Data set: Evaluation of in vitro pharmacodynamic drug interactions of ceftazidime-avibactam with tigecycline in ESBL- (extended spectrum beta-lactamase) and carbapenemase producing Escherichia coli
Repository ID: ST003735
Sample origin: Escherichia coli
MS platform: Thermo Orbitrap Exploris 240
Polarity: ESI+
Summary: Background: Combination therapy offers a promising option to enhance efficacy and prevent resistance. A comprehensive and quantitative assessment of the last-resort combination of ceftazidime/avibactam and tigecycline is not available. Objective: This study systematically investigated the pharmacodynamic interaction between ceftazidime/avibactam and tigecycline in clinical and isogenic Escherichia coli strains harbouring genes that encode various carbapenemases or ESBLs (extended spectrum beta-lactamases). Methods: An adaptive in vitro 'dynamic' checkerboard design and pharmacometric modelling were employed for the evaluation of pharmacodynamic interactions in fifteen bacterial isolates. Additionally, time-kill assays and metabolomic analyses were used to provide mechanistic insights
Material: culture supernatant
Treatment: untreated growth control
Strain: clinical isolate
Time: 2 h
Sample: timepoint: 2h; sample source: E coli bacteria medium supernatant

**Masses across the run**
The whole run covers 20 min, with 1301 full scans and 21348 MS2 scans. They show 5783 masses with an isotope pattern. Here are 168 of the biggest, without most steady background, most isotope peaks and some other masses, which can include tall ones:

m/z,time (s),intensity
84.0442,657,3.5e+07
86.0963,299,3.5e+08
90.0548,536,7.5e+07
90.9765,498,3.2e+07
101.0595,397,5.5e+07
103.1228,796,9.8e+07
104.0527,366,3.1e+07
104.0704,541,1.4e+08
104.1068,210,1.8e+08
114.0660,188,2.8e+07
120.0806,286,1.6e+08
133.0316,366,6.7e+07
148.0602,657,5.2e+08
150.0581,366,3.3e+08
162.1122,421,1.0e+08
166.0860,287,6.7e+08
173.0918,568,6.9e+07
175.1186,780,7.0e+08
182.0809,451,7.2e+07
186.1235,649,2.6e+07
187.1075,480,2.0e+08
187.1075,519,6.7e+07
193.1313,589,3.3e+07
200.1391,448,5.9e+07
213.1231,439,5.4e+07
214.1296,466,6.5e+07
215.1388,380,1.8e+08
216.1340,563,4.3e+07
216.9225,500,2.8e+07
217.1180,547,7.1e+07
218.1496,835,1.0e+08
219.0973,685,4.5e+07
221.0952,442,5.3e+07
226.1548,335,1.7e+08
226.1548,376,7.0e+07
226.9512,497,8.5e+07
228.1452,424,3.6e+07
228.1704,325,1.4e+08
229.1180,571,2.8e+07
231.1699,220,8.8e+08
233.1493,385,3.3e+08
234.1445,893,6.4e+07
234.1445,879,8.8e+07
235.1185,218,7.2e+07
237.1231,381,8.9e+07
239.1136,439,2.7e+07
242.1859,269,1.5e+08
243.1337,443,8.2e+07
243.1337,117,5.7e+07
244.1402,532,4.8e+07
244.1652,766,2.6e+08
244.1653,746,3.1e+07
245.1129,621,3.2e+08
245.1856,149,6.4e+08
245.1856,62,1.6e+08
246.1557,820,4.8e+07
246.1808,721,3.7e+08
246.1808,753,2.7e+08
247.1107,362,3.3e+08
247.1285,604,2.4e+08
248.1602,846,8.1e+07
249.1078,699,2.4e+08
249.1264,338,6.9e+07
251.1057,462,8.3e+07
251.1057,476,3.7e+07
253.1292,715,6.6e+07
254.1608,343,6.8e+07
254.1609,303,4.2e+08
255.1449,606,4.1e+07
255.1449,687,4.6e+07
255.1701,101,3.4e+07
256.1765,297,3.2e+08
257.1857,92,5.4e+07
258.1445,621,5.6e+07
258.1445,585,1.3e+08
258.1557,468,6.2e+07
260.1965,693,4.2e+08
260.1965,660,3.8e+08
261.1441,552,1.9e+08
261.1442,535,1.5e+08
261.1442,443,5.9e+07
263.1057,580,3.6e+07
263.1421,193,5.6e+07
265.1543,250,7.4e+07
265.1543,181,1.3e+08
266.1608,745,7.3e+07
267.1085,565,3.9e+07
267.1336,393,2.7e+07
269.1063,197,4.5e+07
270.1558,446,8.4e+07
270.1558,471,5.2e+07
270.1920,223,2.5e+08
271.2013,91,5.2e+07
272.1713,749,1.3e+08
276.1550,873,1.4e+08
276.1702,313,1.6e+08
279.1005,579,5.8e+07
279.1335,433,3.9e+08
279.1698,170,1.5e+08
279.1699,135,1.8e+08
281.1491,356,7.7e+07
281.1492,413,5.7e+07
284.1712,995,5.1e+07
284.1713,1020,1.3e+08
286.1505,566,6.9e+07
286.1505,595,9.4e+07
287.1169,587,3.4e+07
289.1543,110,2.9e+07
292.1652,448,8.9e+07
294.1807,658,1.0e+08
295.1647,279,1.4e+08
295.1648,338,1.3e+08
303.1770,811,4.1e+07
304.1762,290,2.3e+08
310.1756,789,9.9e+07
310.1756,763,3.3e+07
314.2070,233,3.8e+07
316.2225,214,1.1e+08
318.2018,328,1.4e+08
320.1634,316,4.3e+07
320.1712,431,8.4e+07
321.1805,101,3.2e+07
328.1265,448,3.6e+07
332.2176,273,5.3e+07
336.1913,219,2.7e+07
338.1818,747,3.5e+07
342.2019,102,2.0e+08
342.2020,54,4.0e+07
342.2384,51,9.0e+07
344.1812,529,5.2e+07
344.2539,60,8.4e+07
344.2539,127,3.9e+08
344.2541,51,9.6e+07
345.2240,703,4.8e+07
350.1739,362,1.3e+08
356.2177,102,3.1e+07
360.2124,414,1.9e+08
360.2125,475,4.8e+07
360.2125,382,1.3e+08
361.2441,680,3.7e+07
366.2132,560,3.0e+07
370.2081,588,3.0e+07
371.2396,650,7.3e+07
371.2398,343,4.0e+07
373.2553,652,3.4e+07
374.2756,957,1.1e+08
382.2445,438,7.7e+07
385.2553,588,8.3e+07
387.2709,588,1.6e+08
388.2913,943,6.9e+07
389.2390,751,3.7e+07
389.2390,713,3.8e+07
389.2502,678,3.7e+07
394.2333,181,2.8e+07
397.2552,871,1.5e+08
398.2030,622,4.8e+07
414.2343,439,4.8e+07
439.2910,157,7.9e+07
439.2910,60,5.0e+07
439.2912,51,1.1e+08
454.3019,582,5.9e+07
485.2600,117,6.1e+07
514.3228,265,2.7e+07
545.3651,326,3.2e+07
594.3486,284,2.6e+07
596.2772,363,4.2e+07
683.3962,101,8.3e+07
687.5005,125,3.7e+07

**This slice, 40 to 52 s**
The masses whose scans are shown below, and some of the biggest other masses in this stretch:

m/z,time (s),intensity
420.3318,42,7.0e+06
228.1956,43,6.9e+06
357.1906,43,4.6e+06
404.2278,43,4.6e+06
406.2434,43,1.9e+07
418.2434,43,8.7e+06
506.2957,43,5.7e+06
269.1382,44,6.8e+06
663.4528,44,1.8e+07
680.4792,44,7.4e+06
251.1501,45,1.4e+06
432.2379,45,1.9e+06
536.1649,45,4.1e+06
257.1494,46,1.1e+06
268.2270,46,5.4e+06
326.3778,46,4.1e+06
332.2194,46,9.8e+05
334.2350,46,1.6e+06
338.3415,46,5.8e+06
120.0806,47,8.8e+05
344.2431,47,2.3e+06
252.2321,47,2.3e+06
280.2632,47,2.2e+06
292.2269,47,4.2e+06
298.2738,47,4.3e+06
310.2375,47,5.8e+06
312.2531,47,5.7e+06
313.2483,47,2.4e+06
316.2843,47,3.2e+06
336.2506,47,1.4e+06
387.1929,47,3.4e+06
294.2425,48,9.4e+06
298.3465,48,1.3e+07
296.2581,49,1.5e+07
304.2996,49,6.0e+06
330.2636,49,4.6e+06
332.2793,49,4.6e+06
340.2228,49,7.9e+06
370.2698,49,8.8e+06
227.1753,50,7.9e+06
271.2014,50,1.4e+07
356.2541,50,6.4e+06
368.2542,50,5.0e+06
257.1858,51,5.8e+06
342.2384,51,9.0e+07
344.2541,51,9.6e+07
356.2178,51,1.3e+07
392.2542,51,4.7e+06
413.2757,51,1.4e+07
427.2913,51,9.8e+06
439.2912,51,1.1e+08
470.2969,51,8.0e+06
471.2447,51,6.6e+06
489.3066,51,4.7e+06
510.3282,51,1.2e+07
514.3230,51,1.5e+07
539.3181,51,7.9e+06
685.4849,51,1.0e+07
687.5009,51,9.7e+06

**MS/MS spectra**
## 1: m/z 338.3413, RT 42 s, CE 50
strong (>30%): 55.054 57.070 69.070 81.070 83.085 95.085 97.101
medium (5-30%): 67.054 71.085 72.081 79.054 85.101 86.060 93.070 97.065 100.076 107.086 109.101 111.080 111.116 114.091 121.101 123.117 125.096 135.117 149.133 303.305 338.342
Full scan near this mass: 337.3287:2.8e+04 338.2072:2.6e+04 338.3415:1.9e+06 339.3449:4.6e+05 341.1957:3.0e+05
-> [M+H]+ of FA 22:1 amide, C22H43NO; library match, given at the level the spectrum supports. Double-bond position and branching are not determined.
Annotated peaks: 55.054 C4H7+; 57.070 C4H9+; 67.054 C5H7+; 69.070 C5H9+; 71.085 C5H11+; 81.070 C6H9+; 83.085 C6H11+; 85.101 C6H13+; 86.060 C4H8NO+; 93.070 C7H9+; 95.085 C7H11+; 97.065 C6H9O+; 97.101 C7H13+; 100.076 C5H10NO+; 107.086 C8H11+; 109.101 C8H13+; 111.080 C7H11O+; 111.116 C8H15+; 114.091 C6H12NO+; 121.101 C9H13+; 123.117 C9H15+; 125.096 C8H13O+; 135.117 C10H15+; 149.133 C11H17+; 338.342 C22H44NO+ precursor

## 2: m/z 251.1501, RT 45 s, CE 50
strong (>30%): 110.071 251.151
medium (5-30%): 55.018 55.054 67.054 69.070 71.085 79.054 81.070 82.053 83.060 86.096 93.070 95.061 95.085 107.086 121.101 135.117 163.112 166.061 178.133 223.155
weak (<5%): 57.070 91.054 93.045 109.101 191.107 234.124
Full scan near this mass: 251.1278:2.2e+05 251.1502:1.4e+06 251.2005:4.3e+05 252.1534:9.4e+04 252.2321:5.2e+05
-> Ion formula C12H19N4O2+; adduct and structure open. Likely class: Carboxylic acids and derivatives.
Annotated peaks: 55.018 C3H3O+; 55.054 C4H7+; 57.070 C4H9+; 67.054 C5H7+; 69.070 C5H9+; 71.085 C5H11+; 79.054 C6H7+; 81.070 C6H9+; 83.060 C4H7N2+; 86.096 C5H12N+; 91.054 C7H7+; 93.070 C7H9+; 95.061 C5H7N2+; 95.085 C7H11+; 107.086 C8H11+; 109.101 C8H13+; 110.071 C5H8N3+; 121.101 C9H13+; 135.117 C10H15+; 166.061 C7H8N3O2+ loss of C5H11N; 178.133 C10H16N3+ loss of C2H3NO2; 223.155 C11H19N4O+ loss of CO; 234.124 C12H16N3O2+ loss of NH3; 251.151 C12H19N4O2+ precursor
Structure candidates for C12H18N4O2 [M+H]+, most likely first: Cyclo(histidyl-leucyl), CC(C)CC1NC(=O)C(Cc2cnc[nH]2)NC1=O, p=0.12; something else, p=0.88

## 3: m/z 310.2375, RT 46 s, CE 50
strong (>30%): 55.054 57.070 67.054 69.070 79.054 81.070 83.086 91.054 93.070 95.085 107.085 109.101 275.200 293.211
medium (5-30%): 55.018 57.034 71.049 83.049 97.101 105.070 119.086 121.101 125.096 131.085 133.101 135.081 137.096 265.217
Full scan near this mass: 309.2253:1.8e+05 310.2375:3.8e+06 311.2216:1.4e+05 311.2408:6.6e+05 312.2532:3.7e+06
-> Ion formula C18H32NO3+; adduct and structure open.
Annotated peaks: 55.018 C3H3O+; 55.054 C4H7+; 57.034 C3H5O+; 57.070 C4H9+; 67.054 C5H7+; 69.070 C5H9+; 71.049 C4H7O+; 79.054 C6H7+; 81.070 C6H9+; 83.049 C5H7O+; 83.086 C6H11+; 91.054 C7H7+; 93.070 C7H9+; 95.085 C7H11+; 97.101 C7H13+; 105.070 C8H9+; 107.085 C8H11+; 109.101 C8H13+; 119.086 C9H11+; 121.101 C9H13+; 125.096 C8H13O+; 131.085 C10H11+; 133.101 C10H13+; 135.081 C9H11O+; 137.096 C9H13O+; 275.200 C18H27O2+ loss of H2O + NH3; 293.211 C18H29O3+ loss of NH3

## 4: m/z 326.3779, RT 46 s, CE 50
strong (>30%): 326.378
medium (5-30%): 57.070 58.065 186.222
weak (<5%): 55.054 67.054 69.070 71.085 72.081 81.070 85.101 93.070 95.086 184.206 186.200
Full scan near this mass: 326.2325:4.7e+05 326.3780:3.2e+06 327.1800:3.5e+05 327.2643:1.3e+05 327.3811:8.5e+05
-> Ion formula C22H48N+; adduct and structure open. Likely class: Organonitrogen compounds.
Annotated peaks: 55.054 C4H7+; 57.070 C4H9+; 58.065 C3H8N+; 69.070 C5H9+; 71.085 C5H11+; 72.081 C4H10N+; 85.101 C6H13+; 184.206 C12H26N+; 186.222 C12H28N+; 326.378 C22H48N+ precursor

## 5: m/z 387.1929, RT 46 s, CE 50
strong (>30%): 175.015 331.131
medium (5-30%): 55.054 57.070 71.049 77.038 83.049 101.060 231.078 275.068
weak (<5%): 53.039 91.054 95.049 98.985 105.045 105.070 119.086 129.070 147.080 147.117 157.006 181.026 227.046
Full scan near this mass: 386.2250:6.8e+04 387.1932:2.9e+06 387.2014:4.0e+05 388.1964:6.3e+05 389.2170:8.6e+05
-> Best ion formula, uncertain: C21H27N2O5+.

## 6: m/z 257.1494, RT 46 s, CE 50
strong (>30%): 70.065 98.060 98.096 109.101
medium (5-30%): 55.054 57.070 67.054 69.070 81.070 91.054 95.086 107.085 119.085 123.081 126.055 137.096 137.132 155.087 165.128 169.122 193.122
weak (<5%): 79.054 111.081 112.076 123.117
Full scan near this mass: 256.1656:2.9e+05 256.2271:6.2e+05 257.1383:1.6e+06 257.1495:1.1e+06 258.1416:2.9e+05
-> Best ion formula, uncertain: C12H21N2O4+. The spectrum may be mixed.
Annotated peaks: 55.054 C4H7+; 57.070 C4H9+; 67.054 C5H7+; 69.070 C5H9+; 70.065 C4H8N+; 79.054 C6H7+; 81.070 C6H9+; 91.054 C7H7+; 95.086 C7H11+; 98.060 C5H8NO+; 98.096 C6H12N+; 107.085 C8H11+; 109.101 C8H13+; 111.081 C7H11O+; 112.076 C6H10NO+; 119.085 C9H11+; 123.081 C8H11O+; 123.117 C9H15+; 126.055 C6H8NO2+; 137.096 C9H13O+; 137.132 C10H17+; 165.128 C11H17O+ loss of CH4N2O3; 169.122 C10H17O2+ loss of C2H4N2O2

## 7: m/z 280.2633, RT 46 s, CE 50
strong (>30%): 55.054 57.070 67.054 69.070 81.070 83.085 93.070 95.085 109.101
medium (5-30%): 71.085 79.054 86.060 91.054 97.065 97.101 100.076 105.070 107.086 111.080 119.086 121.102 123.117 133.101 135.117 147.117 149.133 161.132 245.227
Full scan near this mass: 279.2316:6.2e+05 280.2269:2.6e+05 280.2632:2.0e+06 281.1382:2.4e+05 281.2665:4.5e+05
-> A weak lead: FA 18:2 amide, C18H33NO, [M+H]+.
Annotated peaks: 55.054 C4H7+; 57.070 C4H9+; 67.054 C5H7+; 69.070 C5H9+; 71.085 C5H11+; 79.054 C6H7+; 81.070 C6H9+; 83.085 C6H11+; 86.060 C4H8NO+; 91.054 C7H7+; 93.070 C7H9+; 95.085 C7H11+; 97.065 C6H9O+; 97.101 C7H13+; 100.076 C5H10NO+; 105.070 C8H9+; 107.086 C8H11+; 109.101 C8H13+; 111.080 C7H11O+; 119.086 C9H11+; 121.102 C9H13+; 123.117 C9H15+; 133.101 C10H13+; 135.117 C10H15+; 147.117 C11H15+; 149.133 C11H17+

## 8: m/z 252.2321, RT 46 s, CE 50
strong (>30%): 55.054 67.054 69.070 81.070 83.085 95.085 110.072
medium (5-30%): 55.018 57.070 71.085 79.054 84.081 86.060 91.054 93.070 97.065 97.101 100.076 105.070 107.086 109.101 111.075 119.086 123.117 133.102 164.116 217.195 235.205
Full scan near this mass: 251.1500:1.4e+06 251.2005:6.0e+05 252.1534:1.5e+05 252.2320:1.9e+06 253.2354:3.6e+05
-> A weak lead: FA 16:2 amide, C16H29NO, [M+H]+.
Annotated peaks: 55.018 C3H3O+; 55.054 C4H7+; 57.070 C4H9+; 67.054 C5H7+; 69.070 C5H9+; 71.085 C5H11+; 79.054 C6H7+; 81.070 C6H9+; 83.085 C6H11+; 84.081 C5H10N+; 86.060 C4H8NO+; 91.054 C7H7+; 93.070 C7H9+; 95.085 C7H11+; 97.065 C6H9O+; 97.101 C7H13+; 100.076 C5H10NO+; 105.070 C8H9+; 107.086 C8H11+; 109.101 C8H13+; 119.086 C9H11+; 123.117 C9H15+; 133.102 C10H13+; 217.195 C16H25+ loss of H2O + NH3; 235.205 C16H27O+ loss of NH3

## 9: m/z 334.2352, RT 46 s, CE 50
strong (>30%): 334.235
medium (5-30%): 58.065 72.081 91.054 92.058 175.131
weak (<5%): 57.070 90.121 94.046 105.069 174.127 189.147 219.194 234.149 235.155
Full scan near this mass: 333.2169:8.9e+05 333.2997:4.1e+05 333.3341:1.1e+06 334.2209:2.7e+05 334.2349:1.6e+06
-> Best ion formula, uncertain: C18H33NNaO3+.
Annotated peaks: 57.070 C4H9+; 58.065 C3H8N+; 72.081 C4H10N+; 91.054 C7H7+; 105.069 C8H9+; 174.127 C12H16N+; 219.194 C12H27O3+; 334.235 C18H33NNaO3+ precursor

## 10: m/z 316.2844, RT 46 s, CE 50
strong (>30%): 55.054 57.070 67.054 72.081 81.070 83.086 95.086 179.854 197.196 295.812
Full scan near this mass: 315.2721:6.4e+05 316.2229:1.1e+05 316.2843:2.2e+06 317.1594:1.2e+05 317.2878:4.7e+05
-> Ion formula C18H38NO3+; adduct and structure open.
Annotated peaks: 55.054 C4H7+; 57.070 C4H9+; 67.054 C5H7+; 72.081 C4H10N+; 81.070 C6H9+; 83.086 C6H11+; 95.086 C7H11+

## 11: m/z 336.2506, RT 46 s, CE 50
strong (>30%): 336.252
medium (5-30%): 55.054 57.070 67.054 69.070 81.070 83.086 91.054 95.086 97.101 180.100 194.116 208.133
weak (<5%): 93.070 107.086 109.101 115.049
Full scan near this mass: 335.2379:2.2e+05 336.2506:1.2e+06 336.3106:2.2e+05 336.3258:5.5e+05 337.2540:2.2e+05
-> Ion formula C18H35NNaO3+; adduct and structure open. This ion alone may not settle the call.
Annotated peaks: 55.054 C4H7+; 57.070 C4H9+; 67.054 C5H7+; 69.070 C5H9+; 81.070 C6H9+; 83.086 C6H11+; 91.054 C7H7+; 93.070 C7H9+; 95.086 C7H11+; 97.101 C7H13+; 107.086 C8H11+; 109.101 C8H13+; 180.100 C8H15NNaO2+; 336.252 C18H35NNaO3+ precursor

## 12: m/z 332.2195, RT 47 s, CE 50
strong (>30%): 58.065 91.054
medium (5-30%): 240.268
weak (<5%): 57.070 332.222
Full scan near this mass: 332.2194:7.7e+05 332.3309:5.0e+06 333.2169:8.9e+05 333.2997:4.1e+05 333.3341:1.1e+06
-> Ion formula C18H31NNaO3+; adduct and structure open. This ion alone may not settle the call.
Annotated peaks: 58.065 C3H8N+; 91.054 C7H7+; 332.222 C18H31NNaO3+ precursor

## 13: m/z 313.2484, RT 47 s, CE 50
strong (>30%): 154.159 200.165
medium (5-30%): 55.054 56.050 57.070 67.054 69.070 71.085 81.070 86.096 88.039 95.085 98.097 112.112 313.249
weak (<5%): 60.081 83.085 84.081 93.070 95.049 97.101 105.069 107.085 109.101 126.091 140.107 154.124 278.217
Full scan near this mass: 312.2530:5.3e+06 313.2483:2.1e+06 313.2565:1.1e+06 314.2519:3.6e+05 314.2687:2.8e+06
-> Ion formula C17H33N2O3+; adduct and structure open. Likely class: Carboxylic acids and derivatives.
Annotated peaks: 55.054 C4H7+; 56.050 C3H6N+; 57.070 C4H9+; 67.054 C5H7+; 69.070 C5H9+; 71.085 C5H11+; 81.070 C6H9+; 83.085 C6H11+; 86.096 C5H12N+; 88.039 C3H6NO2+; 95.085 C7H11+; 98.097 C6H12N+; 109.101 C8H13+; 112.112 C7H14N+; 154.159 C10H20N+; 200.165 C11H22NO2+; 313.249 C17H33N2O3+ precursor

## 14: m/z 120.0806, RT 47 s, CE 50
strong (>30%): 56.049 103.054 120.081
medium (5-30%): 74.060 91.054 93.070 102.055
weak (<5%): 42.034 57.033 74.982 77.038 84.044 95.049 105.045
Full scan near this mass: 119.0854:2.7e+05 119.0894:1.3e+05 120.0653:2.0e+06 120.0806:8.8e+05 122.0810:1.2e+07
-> Ion formula C8H10N+; adduct and structure open. Possibly formed in the source.
Annotated peaks: 56.049 C3H6N+ loss of C5H4; 77.038 C6H5+ loss of C2H5N; 91.054 C7H7+ loss of CH3N; 93.070 C7H9+ loss of HCN; 103.054 C8H7+ loss of NH3; 120.081 C8H10N+ precursor

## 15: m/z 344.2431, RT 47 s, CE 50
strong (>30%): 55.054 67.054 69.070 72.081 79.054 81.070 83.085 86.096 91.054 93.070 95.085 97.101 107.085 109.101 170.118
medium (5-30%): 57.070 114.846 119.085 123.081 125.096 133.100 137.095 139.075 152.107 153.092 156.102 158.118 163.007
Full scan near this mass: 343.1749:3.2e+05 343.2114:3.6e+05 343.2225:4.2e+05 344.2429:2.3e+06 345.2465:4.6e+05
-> Likely formula C18H33NO5 ([M+H]+, ion C18H34NO5+).
Annotated peaks: 55.054 C4H7+; 57.070 C4H9+; 67.054 C5H7+; 69.070 C5H9+; 72.081 C4H10N+; 79.054 C6H7+; 81.070 C6H9+; 83.085 C6H11+; 86.096 C5H12N+; 91.054 C7H7+; 93.070 C7H9+; 95.085 C7H11+; 97.101 C7H13+; 107.085 C8H11+; 109.101 C8H13+; 119.085 C9H11+; 123.081 C8H11O+; 125.096 C8H13O+; 133.100 C10H13+; 137.095 C9H13O+; 139.075 C8H11O2+; 152.107 C9H14NO+; 153.092 C9H13O2+; 156.102 C8H14NO2+; 158.118 C8H16NO2+; 170.118 C9H16NO2+

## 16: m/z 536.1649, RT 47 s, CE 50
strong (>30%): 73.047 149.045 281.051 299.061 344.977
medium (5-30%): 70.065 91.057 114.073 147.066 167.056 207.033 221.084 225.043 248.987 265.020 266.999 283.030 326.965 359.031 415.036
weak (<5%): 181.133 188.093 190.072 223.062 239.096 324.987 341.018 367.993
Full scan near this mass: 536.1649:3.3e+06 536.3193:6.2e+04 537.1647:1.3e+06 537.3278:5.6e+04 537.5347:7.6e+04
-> Fragments with one fitting formula: 149.045 C5H9O5+, 70.065 C4H8N+.

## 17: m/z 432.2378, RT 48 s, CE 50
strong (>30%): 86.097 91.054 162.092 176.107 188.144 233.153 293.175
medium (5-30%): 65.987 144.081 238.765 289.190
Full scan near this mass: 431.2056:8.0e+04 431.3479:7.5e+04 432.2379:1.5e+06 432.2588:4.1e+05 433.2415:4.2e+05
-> Best ion formula, uncertain: C24H34NO6+. A better scan would help confirm this.
Annotated peaks: 86.097 C5H12N+; 91.054 C7H7+; 144.081 C10H10N+; 162.092 C10H12NO+; 176.107 C11H14NO+; 188.144 C13H18N+; 233.153 C15H21O2+; 293.175 C17H25O4+

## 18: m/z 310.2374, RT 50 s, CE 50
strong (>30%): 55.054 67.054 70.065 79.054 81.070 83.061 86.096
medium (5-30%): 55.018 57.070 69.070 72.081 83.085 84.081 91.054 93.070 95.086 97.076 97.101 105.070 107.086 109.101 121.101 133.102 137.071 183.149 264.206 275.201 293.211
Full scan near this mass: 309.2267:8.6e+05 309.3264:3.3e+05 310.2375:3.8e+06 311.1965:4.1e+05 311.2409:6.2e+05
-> Ion formula C18H32NO3+; adduct and structure open. This ion alone may not settle the call.
Annotated peaks: 55.018 C3H3O+; 55.054 C4H7+; 57.070 C4H9+; 67.054 C5H7+; 69.070 C5H9+; 70.065 C4H8N+; 72.081 C4H10N+; 79.054 C6H7+; 81.070 C6H9+; 83.085 C6H11+; 84.081 C5H10N+; 86.096 C5H12N+; 91.054 C7H7+; 93.070 C7H9+; 95.086 C7H11+; 97.101 C7H13+; 105.070 C8H9+; 107.086 C8H11+; 109.101 C8H13+; 121.101 C9H13+; 133.102 C10H13+; 275.201 C18H27O2+ loss of H2O + NH3; 293.211 C18H29O3+ loss of NH3

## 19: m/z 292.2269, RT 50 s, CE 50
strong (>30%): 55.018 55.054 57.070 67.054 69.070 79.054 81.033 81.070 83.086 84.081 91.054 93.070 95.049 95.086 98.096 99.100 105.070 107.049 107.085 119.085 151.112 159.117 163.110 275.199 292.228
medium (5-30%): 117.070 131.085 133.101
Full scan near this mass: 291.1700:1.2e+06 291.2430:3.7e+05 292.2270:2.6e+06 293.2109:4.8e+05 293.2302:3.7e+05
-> Ion formula C18H30NO2+; adduct and structure open.
Annotated peaks: 55.018 C3H3O+; 55.054 C4H7+; 57.070 C4H9+; 67.054 C5H7+; 69.070 C5H9+; 79.054 C6H7+; 81.033 C5H5O+; 81.070 C6H9+; 83.086 C6H11+; 84.081 C5H10N+; 91.054 C7H7+; 93.070 C7H9+; 95.049 C6H7O+; 95.086 C7H11+; 98.096 C6H12N+; 105.070 C8H9+; 107.049 C7H7O+; 107.085 C8H11+; 117.070 C9H9+; 119.085 C9H11+; 131.085 C10H11+; 133.101 C10H13+; 151.112 C10H15O+; 159.117 C12H15+; 275.199 C18H27O2+ loss of NH3; 292.228 C18H30NO2+ precursor

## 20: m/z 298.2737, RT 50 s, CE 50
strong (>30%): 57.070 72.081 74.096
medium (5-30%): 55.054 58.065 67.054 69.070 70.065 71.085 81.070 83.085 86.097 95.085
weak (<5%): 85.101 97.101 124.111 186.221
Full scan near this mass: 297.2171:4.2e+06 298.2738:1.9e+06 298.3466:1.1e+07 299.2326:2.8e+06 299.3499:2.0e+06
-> Ion formula C18H36NO2+; adduct and structure open.
Annotated peaks: 55.054 C4H7+; 57.070 C4H9+; 58.065 C3H8N+; 67.054 C5H7+; 69.070 C5H9+; 70.065 C4H8N+; 71.085 C5H11+; 72.081 C4H10N+; 74.096 C4H12N+; 81.070 C6H9+; 83.085 C6H11+; 85.101 C6H13+; 86.097 C5H12N+; 95.085 C7H11+

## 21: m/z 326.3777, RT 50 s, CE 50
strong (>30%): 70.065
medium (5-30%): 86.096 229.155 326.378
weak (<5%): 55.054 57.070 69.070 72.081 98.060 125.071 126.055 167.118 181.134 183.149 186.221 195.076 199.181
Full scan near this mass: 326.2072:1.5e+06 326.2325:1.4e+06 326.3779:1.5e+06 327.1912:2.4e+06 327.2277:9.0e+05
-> Ion formula C22H48N+; adduct and structure open. The spectrum may be mixed.

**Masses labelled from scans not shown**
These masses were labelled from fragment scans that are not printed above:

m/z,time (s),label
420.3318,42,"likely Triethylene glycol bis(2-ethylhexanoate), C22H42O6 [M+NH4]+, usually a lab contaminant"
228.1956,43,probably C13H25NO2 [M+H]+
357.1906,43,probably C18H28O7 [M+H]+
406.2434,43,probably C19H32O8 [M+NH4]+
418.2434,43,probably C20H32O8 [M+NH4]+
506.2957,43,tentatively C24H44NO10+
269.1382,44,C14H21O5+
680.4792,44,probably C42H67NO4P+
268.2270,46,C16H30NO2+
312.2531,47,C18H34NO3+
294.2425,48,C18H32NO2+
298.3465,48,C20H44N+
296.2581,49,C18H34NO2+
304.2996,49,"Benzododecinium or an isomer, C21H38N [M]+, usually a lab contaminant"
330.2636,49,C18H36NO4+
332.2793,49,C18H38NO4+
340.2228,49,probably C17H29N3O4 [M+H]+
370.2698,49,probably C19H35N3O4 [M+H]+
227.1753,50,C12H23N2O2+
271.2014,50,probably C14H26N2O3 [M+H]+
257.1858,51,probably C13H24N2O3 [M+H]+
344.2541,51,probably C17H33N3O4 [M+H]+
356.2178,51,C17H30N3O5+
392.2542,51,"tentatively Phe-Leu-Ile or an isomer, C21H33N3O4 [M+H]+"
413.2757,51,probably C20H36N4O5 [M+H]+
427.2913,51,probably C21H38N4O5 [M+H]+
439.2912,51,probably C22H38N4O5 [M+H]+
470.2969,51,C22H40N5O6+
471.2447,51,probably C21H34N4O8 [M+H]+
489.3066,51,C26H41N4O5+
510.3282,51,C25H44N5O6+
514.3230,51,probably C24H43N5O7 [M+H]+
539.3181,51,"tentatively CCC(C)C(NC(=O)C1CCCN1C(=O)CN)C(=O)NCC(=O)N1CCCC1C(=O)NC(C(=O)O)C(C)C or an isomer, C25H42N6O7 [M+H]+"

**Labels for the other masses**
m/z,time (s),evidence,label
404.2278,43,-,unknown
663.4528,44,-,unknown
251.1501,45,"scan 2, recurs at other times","C12H19N4O2+ (perhaps background, or a peak's tail)"
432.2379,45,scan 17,tentatively C24H34NO6+
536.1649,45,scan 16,unknown
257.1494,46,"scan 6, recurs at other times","tentatively C12H21N2O4+ (the spectrum may be mixed) (perhaps background, or a peak's tail)"
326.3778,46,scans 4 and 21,C22H48N+
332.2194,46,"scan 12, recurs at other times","probably C18H31NNaO3+ (perhaps background, or a peak's tail)"
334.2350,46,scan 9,tentatively C18H33NNaO3+
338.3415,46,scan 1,"putatively FA 22:1 amide, C22H43NO [M+H]+, usually a lab contaminant"
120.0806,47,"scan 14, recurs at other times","C8H10N+ (perhaps background, or a peak's tail)"
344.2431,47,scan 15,probably C18H33NO5 [M+H]+
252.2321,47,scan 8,"tentatively FA 16:2 amide, C16H29NO [M+H]+"
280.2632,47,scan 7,"tentatively FA 18:2 amide, C18H33NO [M+H]+"
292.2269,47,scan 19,C18H30NO2+
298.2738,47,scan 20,C18H36NO2+
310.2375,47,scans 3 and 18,C18H32NO3+
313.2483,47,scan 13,C17H33N2O3+
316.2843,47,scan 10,C18H38NO3+
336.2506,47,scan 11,probably C18H35NNaO3+
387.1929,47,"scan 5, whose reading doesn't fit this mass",unknown
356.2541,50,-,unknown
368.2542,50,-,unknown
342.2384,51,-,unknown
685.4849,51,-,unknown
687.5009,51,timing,probably [2M+H]+ of the molecule that gives 344.2541 (C17H33N3O4)

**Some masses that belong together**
- At 51 s, 2 masses probably come from one molecule, C17H33N3O4: 344.2541 [M+H]+ and 687.5009 [2M+H]+.